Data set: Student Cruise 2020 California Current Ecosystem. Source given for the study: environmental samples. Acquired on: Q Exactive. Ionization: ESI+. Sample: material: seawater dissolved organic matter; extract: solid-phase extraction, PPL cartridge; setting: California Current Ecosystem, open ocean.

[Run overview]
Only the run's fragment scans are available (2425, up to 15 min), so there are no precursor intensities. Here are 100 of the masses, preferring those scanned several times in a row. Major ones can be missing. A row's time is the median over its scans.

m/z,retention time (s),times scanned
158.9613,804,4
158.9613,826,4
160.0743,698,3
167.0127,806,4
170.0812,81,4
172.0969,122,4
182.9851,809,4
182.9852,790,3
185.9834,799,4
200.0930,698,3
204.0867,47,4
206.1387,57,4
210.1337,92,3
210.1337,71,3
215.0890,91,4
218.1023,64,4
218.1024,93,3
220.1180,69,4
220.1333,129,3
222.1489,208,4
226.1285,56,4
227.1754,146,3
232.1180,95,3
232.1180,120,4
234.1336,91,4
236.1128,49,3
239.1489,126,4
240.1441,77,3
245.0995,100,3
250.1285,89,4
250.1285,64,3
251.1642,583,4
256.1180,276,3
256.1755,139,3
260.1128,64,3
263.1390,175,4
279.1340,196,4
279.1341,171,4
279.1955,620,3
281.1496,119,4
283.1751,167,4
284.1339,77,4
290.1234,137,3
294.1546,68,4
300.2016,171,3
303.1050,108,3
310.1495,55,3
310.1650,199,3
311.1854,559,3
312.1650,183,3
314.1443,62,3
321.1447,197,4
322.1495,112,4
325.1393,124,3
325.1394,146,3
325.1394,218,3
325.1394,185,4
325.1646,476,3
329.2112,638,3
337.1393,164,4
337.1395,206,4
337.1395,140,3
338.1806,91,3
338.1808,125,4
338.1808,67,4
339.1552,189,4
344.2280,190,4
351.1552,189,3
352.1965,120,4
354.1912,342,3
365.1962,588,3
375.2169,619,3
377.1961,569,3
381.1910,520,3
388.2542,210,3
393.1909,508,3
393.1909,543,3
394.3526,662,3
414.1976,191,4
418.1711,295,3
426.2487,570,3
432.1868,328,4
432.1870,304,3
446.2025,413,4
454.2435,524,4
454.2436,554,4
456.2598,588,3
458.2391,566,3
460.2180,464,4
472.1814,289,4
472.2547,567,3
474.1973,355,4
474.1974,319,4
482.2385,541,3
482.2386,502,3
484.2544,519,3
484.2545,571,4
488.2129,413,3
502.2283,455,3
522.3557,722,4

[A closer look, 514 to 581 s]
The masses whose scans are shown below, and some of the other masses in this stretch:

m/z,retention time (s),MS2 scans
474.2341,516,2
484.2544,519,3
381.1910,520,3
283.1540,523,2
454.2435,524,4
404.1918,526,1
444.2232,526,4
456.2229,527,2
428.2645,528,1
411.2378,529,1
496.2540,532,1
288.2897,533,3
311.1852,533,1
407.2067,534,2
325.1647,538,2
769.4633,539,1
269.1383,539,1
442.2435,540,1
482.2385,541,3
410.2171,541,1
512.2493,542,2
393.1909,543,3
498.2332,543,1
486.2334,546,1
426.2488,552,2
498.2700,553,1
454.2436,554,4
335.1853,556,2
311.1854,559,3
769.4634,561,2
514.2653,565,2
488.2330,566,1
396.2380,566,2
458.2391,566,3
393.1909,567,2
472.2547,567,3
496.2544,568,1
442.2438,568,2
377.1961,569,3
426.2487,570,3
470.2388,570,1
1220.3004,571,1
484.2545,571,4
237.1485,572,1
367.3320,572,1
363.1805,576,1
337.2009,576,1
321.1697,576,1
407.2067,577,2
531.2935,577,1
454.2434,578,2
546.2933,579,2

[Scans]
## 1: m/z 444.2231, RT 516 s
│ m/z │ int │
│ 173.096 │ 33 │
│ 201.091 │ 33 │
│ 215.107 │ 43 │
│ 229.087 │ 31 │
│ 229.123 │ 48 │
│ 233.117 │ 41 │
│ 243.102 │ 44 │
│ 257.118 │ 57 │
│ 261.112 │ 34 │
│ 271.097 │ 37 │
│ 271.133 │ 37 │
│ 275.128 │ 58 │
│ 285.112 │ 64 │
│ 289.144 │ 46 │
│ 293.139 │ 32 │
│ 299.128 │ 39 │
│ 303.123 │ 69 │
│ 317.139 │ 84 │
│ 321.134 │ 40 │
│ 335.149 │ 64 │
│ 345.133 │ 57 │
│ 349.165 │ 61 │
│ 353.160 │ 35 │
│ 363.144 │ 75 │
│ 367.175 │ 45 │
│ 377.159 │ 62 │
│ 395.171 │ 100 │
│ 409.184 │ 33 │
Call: Ion C21H34NO9+, likely [M+NH4]+ of C21H30O9; structure open.
Fragment ions: m/z 173.096 C12H13O+ | m/z 201.091 C13H13O2+ | m/z 215.107 C14H15O2+ | m/z 229.123 C15H17O2+ | m/z 233.117 C14H17O3+ | m/z 243.102 C15H15O3+ | m/z 293.139 C16H21O5+ | m/z 299.128 C18H19O4+ | m/z 317.139 C18H21O5+ | m/z 335.149 C18H23O6+ | m/z 345.133 C19H21O6+ | m/z 349.165 C19H25O6+ | m/z 353.160 C18H25O7+ | m/z 363.144 C19H23O7+ | m/z 367.175 C19H27O7+ | m/z 377.159 C20H25O7+ | m/z 395.171 C20H27O8+

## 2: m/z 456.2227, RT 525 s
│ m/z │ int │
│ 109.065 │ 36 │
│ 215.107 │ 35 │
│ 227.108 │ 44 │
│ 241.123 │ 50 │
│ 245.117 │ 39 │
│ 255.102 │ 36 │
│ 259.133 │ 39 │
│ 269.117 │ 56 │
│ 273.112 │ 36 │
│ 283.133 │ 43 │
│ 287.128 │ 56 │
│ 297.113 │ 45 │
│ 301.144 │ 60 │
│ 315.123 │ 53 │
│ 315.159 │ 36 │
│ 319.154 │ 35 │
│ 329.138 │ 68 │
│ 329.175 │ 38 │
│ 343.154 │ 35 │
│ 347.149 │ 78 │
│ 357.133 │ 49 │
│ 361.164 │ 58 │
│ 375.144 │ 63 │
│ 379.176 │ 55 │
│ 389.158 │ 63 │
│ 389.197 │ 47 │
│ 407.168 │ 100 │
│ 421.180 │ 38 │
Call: Ion C22H34NO9+, likely [M+NH4]+ of C22H30O9; structure open.
Fragment ions: m/z 109.065 C7H9O+ | m/z 215.107 C14H15O2+ | m/z 227.108 C15H15O2+ | m/z 241.123 C16H17O2+ | m/z 245.117 C15H17O3+ | m/z 259.133 C16H19O3+ | m/z 315.159 C19H23O4+ | m/z 319.154 C18H23O5+ | m/z 329.138 C19H21O5+ | m/z 329.175 C20H25O4+ | m/z 343.154 C20H23O5+ | m/z 347.149 C19H23O6+ | m/z 357.133 C20H21O6+ | m/z 361.164 C20H25O6+ | m/z 375.144 C20H23O7+ | m/z 379.176 C20H27O7+

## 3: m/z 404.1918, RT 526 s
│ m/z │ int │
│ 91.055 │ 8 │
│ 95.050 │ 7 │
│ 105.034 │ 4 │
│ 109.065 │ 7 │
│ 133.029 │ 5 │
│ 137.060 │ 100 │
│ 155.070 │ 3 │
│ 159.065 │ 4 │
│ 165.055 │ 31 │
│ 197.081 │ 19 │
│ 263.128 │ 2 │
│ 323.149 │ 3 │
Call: Tentative composition C18H30NO9+.
Fragment ions: m/z 91.055 C7H7+ | m/z 95.050 C6H7O+ | m/z 105.034 C7H5O+ | m/z 109.065 C7H9O+ | m/z 133.029 C8H5O2+ | m/z 137.060 C8H9O2+ | m/z 165.055 C9H9O3+ | m/z 197.081 C10H13O4+

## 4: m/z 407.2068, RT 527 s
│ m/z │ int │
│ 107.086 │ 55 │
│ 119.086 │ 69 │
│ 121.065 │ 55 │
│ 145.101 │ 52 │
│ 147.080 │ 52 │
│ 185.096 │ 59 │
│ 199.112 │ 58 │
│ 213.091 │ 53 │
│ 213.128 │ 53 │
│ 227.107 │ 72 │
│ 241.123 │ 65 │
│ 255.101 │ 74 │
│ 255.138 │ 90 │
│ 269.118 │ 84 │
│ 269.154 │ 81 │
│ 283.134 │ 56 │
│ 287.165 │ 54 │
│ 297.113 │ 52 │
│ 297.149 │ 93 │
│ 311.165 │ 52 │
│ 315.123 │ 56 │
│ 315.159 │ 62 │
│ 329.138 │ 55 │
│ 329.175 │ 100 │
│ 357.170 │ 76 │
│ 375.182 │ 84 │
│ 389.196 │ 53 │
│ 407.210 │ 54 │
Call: Ion C22H31O7+, likely [M+H]+ of C22H30O7; structure open.
Fragment ions: m/z 107.086 C8H11+ | m/z 119.086 C9H11+ | m/z 121.065 C8H9O+ | m/z 145.101 C11H13+ | m/z 147.080 C10H11O+ | m/z 185.096 C13H13O+ | m/z 199.112 C14H15O+ | m/z 213.091 C14H13O2+ | m/z 213.128 C15H17O+ | m/z 227.107 C15H15O2+ | m/z 241.123 C16H17O2+ | m/z 255.138 C17H19O2+ | m/z 269.154 C18H21O2+ | m/z 287.165 C18H23O3+ | m/z 297.149 C19H21O3+ | m/z 311.165 C20H23O3+ | m/z 315.159 C19H23O4+ | m/z 329.138 C19H21O5+ | m/z 329.175 C20H25O4+ | m/z 357.170 C21H25O5+ | m/z 375.182 C21H27O6+ | m/z 389.196 C22H29O6+ | m/z 407.210 C22H31O7+ (precursor)

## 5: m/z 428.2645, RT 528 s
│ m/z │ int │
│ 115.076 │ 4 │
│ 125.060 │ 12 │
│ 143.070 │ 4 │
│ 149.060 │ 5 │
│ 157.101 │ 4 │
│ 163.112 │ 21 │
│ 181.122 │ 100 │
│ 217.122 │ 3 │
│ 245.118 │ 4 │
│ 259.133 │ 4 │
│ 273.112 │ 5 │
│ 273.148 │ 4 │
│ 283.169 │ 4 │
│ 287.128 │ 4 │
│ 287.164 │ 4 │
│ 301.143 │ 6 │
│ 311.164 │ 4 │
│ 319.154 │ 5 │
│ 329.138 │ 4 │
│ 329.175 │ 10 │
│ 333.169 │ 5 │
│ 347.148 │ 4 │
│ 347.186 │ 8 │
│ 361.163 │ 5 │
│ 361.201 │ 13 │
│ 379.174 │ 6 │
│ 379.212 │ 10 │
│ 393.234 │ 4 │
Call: Ion C22H38NO7+, likely [M+NH4]+ of C22H34O7; structure open.
Fragment ions: m/z 125.060 C7H9O2+ | m/z 149.060 C9H9O2+ | m/z 157.101 C12H13+ | m/z 163.112 C11H15O+ | m/z 181.122 C11H17O2+ | m/z 283.169 C19H23O2+ | m/z 311.164 C20H23O3+ | m/z 329.175 C20H25O4+ | m/z 333.169 C19H25O5+ | m/z 347.186 C20H27O5+ | m/z 361.201 C21H29O5+ | m/z 379.212 C21H31O6+

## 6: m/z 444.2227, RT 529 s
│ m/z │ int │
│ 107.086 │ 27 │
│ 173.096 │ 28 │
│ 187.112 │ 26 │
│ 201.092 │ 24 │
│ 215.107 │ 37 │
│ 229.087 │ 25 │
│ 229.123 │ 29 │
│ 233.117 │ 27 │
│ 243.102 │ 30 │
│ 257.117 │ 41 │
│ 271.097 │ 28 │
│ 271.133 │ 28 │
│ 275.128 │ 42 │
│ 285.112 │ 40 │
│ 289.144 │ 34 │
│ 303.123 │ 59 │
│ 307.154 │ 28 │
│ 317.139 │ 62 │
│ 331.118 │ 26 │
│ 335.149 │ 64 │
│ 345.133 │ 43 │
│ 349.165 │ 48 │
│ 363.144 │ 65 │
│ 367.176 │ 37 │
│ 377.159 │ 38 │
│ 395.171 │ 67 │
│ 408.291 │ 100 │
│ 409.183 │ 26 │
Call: Ion formula C21H34NO9+; adduct and structure open.
Fragment ions: m/z 107.086 C8H11+ | m/z 173.096 C12H13O+ | m/z 187.112 C13H15O+ | m/z 201.092 C13H13O2+ | m/z 215.107 C14H15O2+ | m/z 229.087 C14H13O3+ | m/z 229.123 C15H17O2+ | m/z 233.117 C14H17O3+ | m/z 243.102 C15H15O3+ | m/z 307.154 C17H23O5+ | m/z 317.139 C18H21O5+ | m/z 331.118 C18H19O6+ | m/z 335.149 C18H23O6+ | m/z 345.133 C19H21O6+ | m/z 349.165 C19H25O6+ | m/z 363.144 C19H23O7+ | m/z 367.176 C19H27O7+ | m/z 377.159 C20H25O7+ | m/z 395.171 C20H27O8+

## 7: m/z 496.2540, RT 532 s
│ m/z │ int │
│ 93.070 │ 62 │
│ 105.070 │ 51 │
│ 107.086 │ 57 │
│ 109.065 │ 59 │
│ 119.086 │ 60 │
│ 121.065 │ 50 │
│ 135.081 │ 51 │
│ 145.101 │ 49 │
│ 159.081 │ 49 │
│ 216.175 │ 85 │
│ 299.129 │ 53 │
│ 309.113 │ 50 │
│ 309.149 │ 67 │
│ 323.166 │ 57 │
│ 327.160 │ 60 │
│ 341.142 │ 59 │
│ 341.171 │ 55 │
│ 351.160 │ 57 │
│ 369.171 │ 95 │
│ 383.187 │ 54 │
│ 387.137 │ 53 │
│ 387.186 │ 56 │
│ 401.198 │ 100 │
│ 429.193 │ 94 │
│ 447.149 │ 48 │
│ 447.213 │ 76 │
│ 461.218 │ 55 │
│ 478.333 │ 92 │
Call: Ion formula C25H38NO9+; adduct and structure open.
Fragment ions: m/z 93.070 C7H9+ | m/z 105.070 C8H9+ | m/z 107.086 C8H11+ | m/z 109.065 C7H9O+ | m/z 119.086 C9H11+ | m/z 121.065 C8H9O+ | m/z 135.081 C9H11O+ | m/z 145.101 C11H13+ | m/z 159.081 C11H11O+ | m/z 216.175 C15H22N+ | m/z 351.160 C22H23O4+ | m/z 369.171 C22H25O5+ | m/z 383.187 C23H27O5+ | m/z 429.193 C24H29O7+ | m/z 461.218 C25H33O8+

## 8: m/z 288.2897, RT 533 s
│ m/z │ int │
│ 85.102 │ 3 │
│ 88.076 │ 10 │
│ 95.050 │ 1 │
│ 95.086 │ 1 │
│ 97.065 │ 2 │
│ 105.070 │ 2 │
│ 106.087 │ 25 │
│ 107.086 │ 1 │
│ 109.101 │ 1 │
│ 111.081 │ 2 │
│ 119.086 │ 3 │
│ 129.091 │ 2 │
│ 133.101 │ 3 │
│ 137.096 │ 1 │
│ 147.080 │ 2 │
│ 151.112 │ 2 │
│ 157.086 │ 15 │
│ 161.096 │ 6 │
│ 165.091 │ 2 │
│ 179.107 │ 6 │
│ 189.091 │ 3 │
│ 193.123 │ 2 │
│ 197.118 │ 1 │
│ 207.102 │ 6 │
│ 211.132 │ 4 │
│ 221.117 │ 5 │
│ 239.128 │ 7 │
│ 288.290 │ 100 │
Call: Ion formula C17H38NO2+; adduct and structure open.

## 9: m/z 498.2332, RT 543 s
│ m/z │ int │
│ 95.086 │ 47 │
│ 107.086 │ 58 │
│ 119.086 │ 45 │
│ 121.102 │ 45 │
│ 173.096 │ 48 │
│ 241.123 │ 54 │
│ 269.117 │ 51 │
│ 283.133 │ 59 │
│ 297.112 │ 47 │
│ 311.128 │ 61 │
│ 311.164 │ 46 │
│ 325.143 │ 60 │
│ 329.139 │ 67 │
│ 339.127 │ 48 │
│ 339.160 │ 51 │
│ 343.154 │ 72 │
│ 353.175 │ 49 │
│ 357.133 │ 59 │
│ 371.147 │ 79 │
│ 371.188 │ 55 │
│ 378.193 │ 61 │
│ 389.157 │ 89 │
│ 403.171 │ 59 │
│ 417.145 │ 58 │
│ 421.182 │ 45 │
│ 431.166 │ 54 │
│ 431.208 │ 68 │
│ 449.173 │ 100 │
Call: Tentative composition C24H36NO10+.

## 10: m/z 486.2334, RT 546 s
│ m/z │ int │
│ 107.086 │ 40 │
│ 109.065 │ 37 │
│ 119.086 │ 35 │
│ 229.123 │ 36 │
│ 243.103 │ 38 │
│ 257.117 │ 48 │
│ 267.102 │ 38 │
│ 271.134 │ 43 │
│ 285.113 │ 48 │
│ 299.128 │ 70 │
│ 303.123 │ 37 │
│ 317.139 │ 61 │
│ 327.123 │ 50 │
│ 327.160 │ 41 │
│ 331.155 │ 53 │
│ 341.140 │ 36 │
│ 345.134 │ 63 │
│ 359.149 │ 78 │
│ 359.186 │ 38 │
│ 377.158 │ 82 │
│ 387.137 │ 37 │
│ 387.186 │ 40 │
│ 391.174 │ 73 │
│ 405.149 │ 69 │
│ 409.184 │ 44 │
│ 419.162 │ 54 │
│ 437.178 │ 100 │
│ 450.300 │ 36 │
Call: Ion C23H36NO10+, likely [M+NH4]+ of C23H32O10; structure open.

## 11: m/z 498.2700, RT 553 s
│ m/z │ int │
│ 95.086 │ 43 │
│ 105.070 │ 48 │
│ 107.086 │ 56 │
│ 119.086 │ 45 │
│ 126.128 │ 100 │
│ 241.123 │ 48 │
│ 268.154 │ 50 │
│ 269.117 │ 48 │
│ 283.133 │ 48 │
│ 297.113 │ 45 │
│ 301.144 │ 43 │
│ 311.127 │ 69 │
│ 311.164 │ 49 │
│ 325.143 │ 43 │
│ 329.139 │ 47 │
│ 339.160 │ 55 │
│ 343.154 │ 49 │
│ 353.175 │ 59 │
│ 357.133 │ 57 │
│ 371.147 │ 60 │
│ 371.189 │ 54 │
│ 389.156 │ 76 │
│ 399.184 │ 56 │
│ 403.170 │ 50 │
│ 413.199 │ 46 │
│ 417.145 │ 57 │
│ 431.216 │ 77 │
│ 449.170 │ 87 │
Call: Tentative composition C25H40NO9+. A better scan would help confirm this.

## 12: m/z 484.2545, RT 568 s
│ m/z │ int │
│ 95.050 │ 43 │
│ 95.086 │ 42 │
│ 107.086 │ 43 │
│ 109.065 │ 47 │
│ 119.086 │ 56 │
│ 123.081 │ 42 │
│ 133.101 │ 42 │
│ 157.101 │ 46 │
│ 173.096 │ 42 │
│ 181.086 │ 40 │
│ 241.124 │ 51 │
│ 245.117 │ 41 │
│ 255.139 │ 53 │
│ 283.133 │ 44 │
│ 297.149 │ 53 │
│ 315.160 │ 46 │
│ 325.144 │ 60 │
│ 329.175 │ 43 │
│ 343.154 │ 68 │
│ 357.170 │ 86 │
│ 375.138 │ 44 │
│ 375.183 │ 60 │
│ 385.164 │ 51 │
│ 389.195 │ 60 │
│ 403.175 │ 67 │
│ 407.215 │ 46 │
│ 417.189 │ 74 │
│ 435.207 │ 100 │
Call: Ion formula C24H38NO9+; adduct and structure open.
Fragment ions: m/z 95.050 C6H7O+ | m/z 95.086 C7H11+ | m/z 107.086 C8H11+ | m/z 109.065 C7H9O+ | m/z 119.086 C9H11+ | m/z 123.081 C8H11O+ | m/z 133.101 C10H13+ | m/z 157.101 C12H13+ | m/z 173.096 C12H13O+ | m/z 181.086 C10H13O3+ | m/z 245.117 C15H17O3+ | m/z 255.139 C17H19O2+ | m/z 357.170 C21H25O5+ | m/z 385.164 C22H25O6+ | m/z 389.195 C22H29O6+ | m/z 403.175 C22H27O7+

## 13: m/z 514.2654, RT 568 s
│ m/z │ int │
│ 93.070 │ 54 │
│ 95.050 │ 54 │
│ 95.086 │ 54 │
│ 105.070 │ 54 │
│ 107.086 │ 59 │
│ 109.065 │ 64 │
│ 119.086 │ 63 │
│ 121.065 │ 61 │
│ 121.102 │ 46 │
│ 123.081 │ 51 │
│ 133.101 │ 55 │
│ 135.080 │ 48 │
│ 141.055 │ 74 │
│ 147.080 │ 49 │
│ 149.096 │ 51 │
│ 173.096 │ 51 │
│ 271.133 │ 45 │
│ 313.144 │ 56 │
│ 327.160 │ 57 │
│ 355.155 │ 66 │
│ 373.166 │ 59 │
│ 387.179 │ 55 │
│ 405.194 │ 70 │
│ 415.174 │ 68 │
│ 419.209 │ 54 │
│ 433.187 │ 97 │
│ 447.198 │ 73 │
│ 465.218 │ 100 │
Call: Ion C25H40NO10+, likely [M+NH4]+ of C25H36O10; structure open.
Fragment ions: m/z 93.070 C7H9+ | m/z 95.050 C6H7O+ | m/z 95.086 C7H11+ | m/z 105.070 C8H9+ | m/z 107.086 C8H11+ | m/z 109.065 C7H9O+ | m/z 119.086 C9H11+ | m/z 121.065 C8H9O+ | m/z 121.102 C9H13+ | m/z 123.081 C8H11O+ | m/z 133.101 C10H13+ | m/z 135.080 C9H11O+ | m/z 141.055 C7H9O3+ | m/z 147.080 C10H11O+ | m/z 149.096 C10H13O+ | m/z 173.096 C12H13O+ | m/z 271.133 C17H19O3+ | m/z 433.187 C23H29O8+

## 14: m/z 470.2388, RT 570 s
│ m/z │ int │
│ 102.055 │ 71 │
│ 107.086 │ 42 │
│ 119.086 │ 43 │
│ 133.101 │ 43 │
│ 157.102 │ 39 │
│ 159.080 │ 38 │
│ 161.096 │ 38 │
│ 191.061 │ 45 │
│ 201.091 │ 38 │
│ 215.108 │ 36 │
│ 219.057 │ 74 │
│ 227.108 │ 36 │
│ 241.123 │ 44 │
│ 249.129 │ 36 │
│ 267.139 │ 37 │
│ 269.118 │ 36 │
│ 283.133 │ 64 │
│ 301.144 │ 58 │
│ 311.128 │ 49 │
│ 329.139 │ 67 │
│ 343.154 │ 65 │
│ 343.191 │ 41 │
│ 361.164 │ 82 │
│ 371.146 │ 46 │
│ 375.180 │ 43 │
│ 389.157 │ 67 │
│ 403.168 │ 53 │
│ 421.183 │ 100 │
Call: Ion formula C23H36NO9+; adduct and structure open.
Fragment ions: m/z 107.086 C8H11+ | m/z 119.086 C9H11+ | m/z 133.101 C10H13+ | m/z 157.102 C12H13+ | m/z 159.080 C11H11O+ | m/z 161.096 C11H13O+ | m/z 201.091 C13H13O2+ | m/z 215.108 C14H15O2+ | m/z 227.108 C15H15O2+ | m/z 241.123 C16H17O2+ | m/z 343.154 C20H23O5+ | m/z 343.191 C21H27O4+ | m/z 361.164 C20H25O6+ | m/z 375.180 C21H27O6+

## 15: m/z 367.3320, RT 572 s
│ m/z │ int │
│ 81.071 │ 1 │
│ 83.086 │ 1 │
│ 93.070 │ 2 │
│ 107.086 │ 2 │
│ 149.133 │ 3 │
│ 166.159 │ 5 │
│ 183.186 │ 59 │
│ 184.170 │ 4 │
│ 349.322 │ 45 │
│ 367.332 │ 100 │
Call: Likely 1,13-diazacyclotetracosane-2,14-dione, O=C1CCCCCCCCCCNC(=O)CCCCCCCCCCN1 (C22H42N2O2, [M+H]+). Likely class: Lactams.
Possible structures for C22H42N2O2 [M+H]+ (probability): 1,13-diazacyclotetracosane-2,14-dione, O=C1CCCCCCCCCCNC(=O)CCCCCCCCCCN1 (77%) | other (23%)
Fragment ions: m/z 149.133 C11H17+ | m/z 166.159 C11H20N+ | m/z 183.186 C11H23N2+ | m/z 184.170 C11H22NO+ | m/z 349.322 C22H41N2O+ | m/z 367.332 C22H43N2O2+ (precursor)

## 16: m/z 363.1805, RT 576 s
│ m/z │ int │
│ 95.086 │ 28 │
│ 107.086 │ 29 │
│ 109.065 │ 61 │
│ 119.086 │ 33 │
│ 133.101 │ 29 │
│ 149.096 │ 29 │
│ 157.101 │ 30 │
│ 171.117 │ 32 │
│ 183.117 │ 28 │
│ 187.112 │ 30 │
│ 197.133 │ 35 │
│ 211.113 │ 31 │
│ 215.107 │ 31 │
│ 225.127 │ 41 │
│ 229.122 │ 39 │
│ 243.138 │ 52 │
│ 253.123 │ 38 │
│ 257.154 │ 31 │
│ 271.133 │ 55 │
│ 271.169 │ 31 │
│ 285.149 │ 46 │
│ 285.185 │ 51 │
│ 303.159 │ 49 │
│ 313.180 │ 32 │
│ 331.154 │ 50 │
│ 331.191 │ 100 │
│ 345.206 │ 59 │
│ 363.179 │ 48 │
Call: Ion C20H27O6+, likely [M+H]+ of C20H26O6; structure open.
Fragment ions: m/z 95.086 C7H11+ | m/z 107.086 C8H11+ | m/z 109.065 C7H9O+ | m/z 119.086 C9H11+ | m/z 133.101 C10H13+ | m/z 149.096 C10H13O+ | m/z 157.101 C12H13+ | m/z 171.117 C13H15+ | m/z 183.117 C14H15+ | m/z 187.112 C13H15O+ | m/z 197.133 C15H17+ | m/z 211.113 C15H15O+ | m/z 215.107 C14H15O2+ | m/z 225.127 C16H17O+ | m/z 229.122 C15H17O2+ | m/z 243.138 C16H19O2+ | m/z 253.123 C17H17O2+ | m/z 257.154 C17H21O2+ | m/z 271.133 C17H19O3+ | m/z 271.169 C18H23O2+ | m/z 285.149 C18H21O3+ | m/z 285.185 C19H25O2+ | m/z 303.159 C18H23O4+ | m/z 331.154 C19H23O5+ | m/z 363.179 C20H27O6+ (precursor)

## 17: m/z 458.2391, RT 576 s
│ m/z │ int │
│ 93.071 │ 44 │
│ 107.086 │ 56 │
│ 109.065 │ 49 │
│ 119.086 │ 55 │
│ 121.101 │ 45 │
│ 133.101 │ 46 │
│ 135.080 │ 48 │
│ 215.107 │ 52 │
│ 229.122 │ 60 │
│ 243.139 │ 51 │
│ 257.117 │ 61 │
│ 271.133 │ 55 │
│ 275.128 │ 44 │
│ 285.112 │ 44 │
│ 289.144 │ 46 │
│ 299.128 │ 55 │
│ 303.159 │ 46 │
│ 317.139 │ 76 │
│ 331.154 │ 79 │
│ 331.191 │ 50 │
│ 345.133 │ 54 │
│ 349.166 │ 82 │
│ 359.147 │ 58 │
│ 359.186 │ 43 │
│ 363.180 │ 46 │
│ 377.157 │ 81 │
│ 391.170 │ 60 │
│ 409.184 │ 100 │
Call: Ion C22H36NO9+, likely [M+NH4]+ of C22H32O9; structure open.
Fragment ions: m/z 93.071 C7H9+ | m/z 107.086 C8H11+ | m/z 109.065 C7H9O+ | m/z 119.086 C9H11+ | m/z 121.101 C9H13+ | m/z 133.101 C10H13+ | m/z 135.080 C9H11O+ | m/z 215.107 C14H15O2+ | m/z 229.122 C15H17O2+ | m/z 243.139 C16H19O2+ | m/z 331.154 C19H23O5+ | m/z 331.191 C20H27O4+ | m/z 345.133 C19H21O6+ | m/z 349.166 C19H25O6+ | m/z 359.186 C21H27O5+ | m/z 363.180 C20H27O6+

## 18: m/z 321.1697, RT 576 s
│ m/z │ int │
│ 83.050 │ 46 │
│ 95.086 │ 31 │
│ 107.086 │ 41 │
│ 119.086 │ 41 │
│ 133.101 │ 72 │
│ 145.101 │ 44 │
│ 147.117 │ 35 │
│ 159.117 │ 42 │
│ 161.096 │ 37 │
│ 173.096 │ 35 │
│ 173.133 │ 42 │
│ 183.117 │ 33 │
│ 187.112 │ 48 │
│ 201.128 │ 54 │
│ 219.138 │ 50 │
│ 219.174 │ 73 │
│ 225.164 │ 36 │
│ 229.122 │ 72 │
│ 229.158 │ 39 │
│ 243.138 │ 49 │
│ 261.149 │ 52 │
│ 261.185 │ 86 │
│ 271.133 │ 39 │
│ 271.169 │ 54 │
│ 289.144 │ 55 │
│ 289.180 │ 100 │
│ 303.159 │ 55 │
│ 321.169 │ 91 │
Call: Ion C18H25O5+, likely [M+H]+ of C18H24O5; structure open.
Fragment ions: m/z 83.050 C5H7O+ | m/z 95.086 C7H11+ | m/z 107.086 C8H11+ | m/z 119.086 C9H11+ | m/z 133.101 C10H13+ | m/z 145.101 C11H13+ | m/z 147.117 C11H15+ | m/z 159.117 C12H15+ | m/z 161.096 C11H13O+ | m/z 173.096 C12H13O+ | m/z 173.133 C13H17+ | m/z 183.117 C14H15+ | m/z 187.112 C13H15O+ | m/z 201.128 C14H17O+ | m/z 219.138 C14H19O2+ | m/z 219.174 C15H23O+ | m/z 225.164 C17H21+ | m/z 229.122 C15H17O2+ | m/z 229.158 C16H21O+ | m/z 243.138 C16H19O2+ | m/z 261.149 C16H21O3+ | m/z 271.133 C17H19O3+ | m/z 289.144 C17H21O4+ | m/z 303.159 C18H23O4+ | m/z 321.169 C18H25O5+ (precursor)

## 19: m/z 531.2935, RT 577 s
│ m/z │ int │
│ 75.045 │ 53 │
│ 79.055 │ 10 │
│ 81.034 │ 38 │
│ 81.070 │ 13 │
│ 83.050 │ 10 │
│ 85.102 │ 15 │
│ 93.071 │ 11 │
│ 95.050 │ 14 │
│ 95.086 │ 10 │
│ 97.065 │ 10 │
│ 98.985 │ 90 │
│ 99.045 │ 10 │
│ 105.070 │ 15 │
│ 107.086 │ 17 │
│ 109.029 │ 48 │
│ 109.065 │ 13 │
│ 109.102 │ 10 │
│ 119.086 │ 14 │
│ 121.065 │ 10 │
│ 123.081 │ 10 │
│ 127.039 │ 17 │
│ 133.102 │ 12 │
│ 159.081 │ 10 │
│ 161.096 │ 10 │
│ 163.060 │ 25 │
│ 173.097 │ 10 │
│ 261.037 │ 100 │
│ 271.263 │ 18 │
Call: Tentatively the lipid LPI O-14:0 (C23H47O11P, [M+H]+).
Fragment ions: m/z 75.045 C3H7O2+ | m/z 79.055 C6H7+ | m/z 81.034 C5H5O+ | m/z 81.070 C6H9+ | m/z 83.050 C5H7O+ | m/z 85.102 C6H13+ | m/z 93.071 C7H9+ | m/z 95.050 C6H7O+ | m/z 95.086 C7H11+ | m/z 97.065 C6H9O+ | m/z 98.985 H4O4P+ | m/z 99.045 C5H7O2+ | m/z 105.070 C8H9+ | m/z 107.086 C8H11+ | m/z 109.029 C6H5O2+ | m/z 109.065 C7H9O+ | m/z 109.102 C8H13+ | m/z 119.086 C9H11+ | m/z 121.065 C8H9O+ | m/z 123.081 C8H11O+ | m/z 127.039 C6H7O3+ | m/z 133.102 C10H13+ | m/z 159.081 C11H11O+ | m/z 161.096 C11H13O+ | m/z 163.060 C6H11O5+ | m/z 173.097 C12H13O+ | m/z 261.037 C6H14O9P+ | m/z 271.263 C17H35O2+

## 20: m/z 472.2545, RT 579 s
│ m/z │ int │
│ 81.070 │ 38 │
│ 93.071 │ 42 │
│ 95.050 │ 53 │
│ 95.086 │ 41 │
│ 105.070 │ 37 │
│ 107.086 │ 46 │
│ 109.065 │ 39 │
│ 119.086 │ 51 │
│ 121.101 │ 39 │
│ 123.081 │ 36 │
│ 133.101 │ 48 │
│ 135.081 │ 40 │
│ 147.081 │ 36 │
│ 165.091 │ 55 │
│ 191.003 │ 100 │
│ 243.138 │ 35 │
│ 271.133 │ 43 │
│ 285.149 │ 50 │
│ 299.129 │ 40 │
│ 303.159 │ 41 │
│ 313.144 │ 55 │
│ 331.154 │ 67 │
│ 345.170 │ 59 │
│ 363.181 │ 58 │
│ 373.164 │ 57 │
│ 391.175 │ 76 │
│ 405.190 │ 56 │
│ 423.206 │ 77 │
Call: Ion C23H38NO9+, likely [M+NH4]+ of C23H34O9; structure open.
Fragment ions: m/z 81.070 C6H9+ | m/z 93.071 C7H9+ | m/z 95.050 C6H7O+ | m/z 95.086 C7H11+ | m/z 105.070 C8H9+ | m/z 107.086 C8H11+ | m/z 109.065 C7H9O+ | m/z 119.086 C9H11+ | m/z 121.101 C9H13+ | m/z 123.081 C8H11O+ | m/z 133.101 C10H13+ | m/z 135.081 C9H11O+ | m/z 147.081 C10H11O+ | m/z 165.091 C10H13O2+ | m/z 243.138 C16H19O2+ | m/z 345.170 C20H25O5+ | m/z 363.181 C20H27O6+ | m/z 373.164 C21H25O6+ | m/z 391.175 C21H27O7+ | m/z 405.190 C22H29O7+

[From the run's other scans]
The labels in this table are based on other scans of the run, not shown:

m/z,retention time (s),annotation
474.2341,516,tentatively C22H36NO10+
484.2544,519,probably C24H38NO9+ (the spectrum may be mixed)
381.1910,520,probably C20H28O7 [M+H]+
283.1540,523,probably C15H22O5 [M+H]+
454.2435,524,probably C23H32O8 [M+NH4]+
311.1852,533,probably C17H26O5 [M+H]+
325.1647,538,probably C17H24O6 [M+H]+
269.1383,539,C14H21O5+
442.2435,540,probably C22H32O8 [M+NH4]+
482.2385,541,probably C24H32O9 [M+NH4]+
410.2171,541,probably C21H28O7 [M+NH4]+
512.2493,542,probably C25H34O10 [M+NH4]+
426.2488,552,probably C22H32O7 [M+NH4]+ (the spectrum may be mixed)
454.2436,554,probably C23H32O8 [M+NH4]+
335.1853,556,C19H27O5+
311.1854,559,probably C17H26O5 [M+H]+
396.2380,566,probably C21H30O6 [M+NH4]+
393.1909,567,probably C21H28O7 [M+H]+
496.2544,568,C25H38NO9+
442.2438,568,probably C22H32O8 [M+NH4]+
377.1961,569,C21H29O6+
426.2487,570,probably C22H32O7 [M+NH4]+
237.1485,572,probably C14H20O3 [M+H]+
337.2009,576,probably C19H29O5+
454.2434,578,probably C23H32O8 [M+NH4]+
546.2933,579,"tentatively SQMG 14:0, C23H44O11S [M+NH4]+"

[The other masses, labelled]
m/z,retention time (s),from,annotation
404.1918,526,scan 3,tentatively C18H30NO9+
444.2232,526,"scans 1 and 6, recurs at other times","probably C21H30O9 [M+NH4]+ (perhaps background, or a peak's tail)"
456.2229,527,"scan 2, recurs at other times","probably C22H30O9 [M+NH4]+ (perhaps background, or a peak's tail)"
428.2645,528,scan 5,probably C22H34O7 [M+NH4]+
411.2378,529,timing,probably [M+H]+ of the molecule that gives 428.2645 (C22H34O7)
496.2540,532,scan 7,C25H38NO9+
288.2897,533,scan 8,probably C17H38NO2+
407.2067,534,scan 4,probably C22H30O7 [M+H]+
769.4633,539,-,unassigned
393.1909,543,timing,probably [M+H]+ of the molecule that gives 410.2171 (C21H28O7)
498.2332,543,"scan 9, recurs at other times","tentatively C24H36NO10+ (perhaps background, or a peak's tail)"
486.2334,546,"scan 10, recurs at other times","probably C23H32O10 [M+NH4]+ (perhaps background, or a peak's tail)"
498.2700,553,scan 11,tentatively C25H40NO9+
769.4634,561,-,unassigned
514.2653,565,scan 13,probably C25H36O10 [M+NH4]+
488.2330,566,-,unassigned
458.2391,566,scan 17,probably C22H32O9 [M+NH4]+
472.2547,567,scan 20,probably C23H34O9 [M+NH4]+
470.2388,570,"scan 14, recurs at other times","C23H36NO9+ (perhaps background, or a peak's tail)"
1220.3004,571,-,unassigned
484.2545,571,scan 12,C24H38NO9+
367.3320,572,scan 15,"likely 1,13-diazacyclotetracosane-2,14-dione, C22H42N2O2 [M+H]+, usually a lab contaminant"
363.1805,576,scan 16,probably C20H26O6 [M+H]+
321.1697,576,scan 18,probably C18H24O5 [M+H]+
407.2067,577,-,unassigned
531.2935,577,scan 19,"tentatively LPI O-14:0, C23H47O11P [M+H]+"

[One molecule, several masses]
- At 528 s, 2 masses probably come from one molecule, C22H34O7: 428.2645 [M+NH4]+ and 411.2378 [M+H]+.
- At 541 s, 2 masses probably come from one molecule, C21H28O7: 410.2171 [M+NH4]+ and 393.1909 [M+H]+.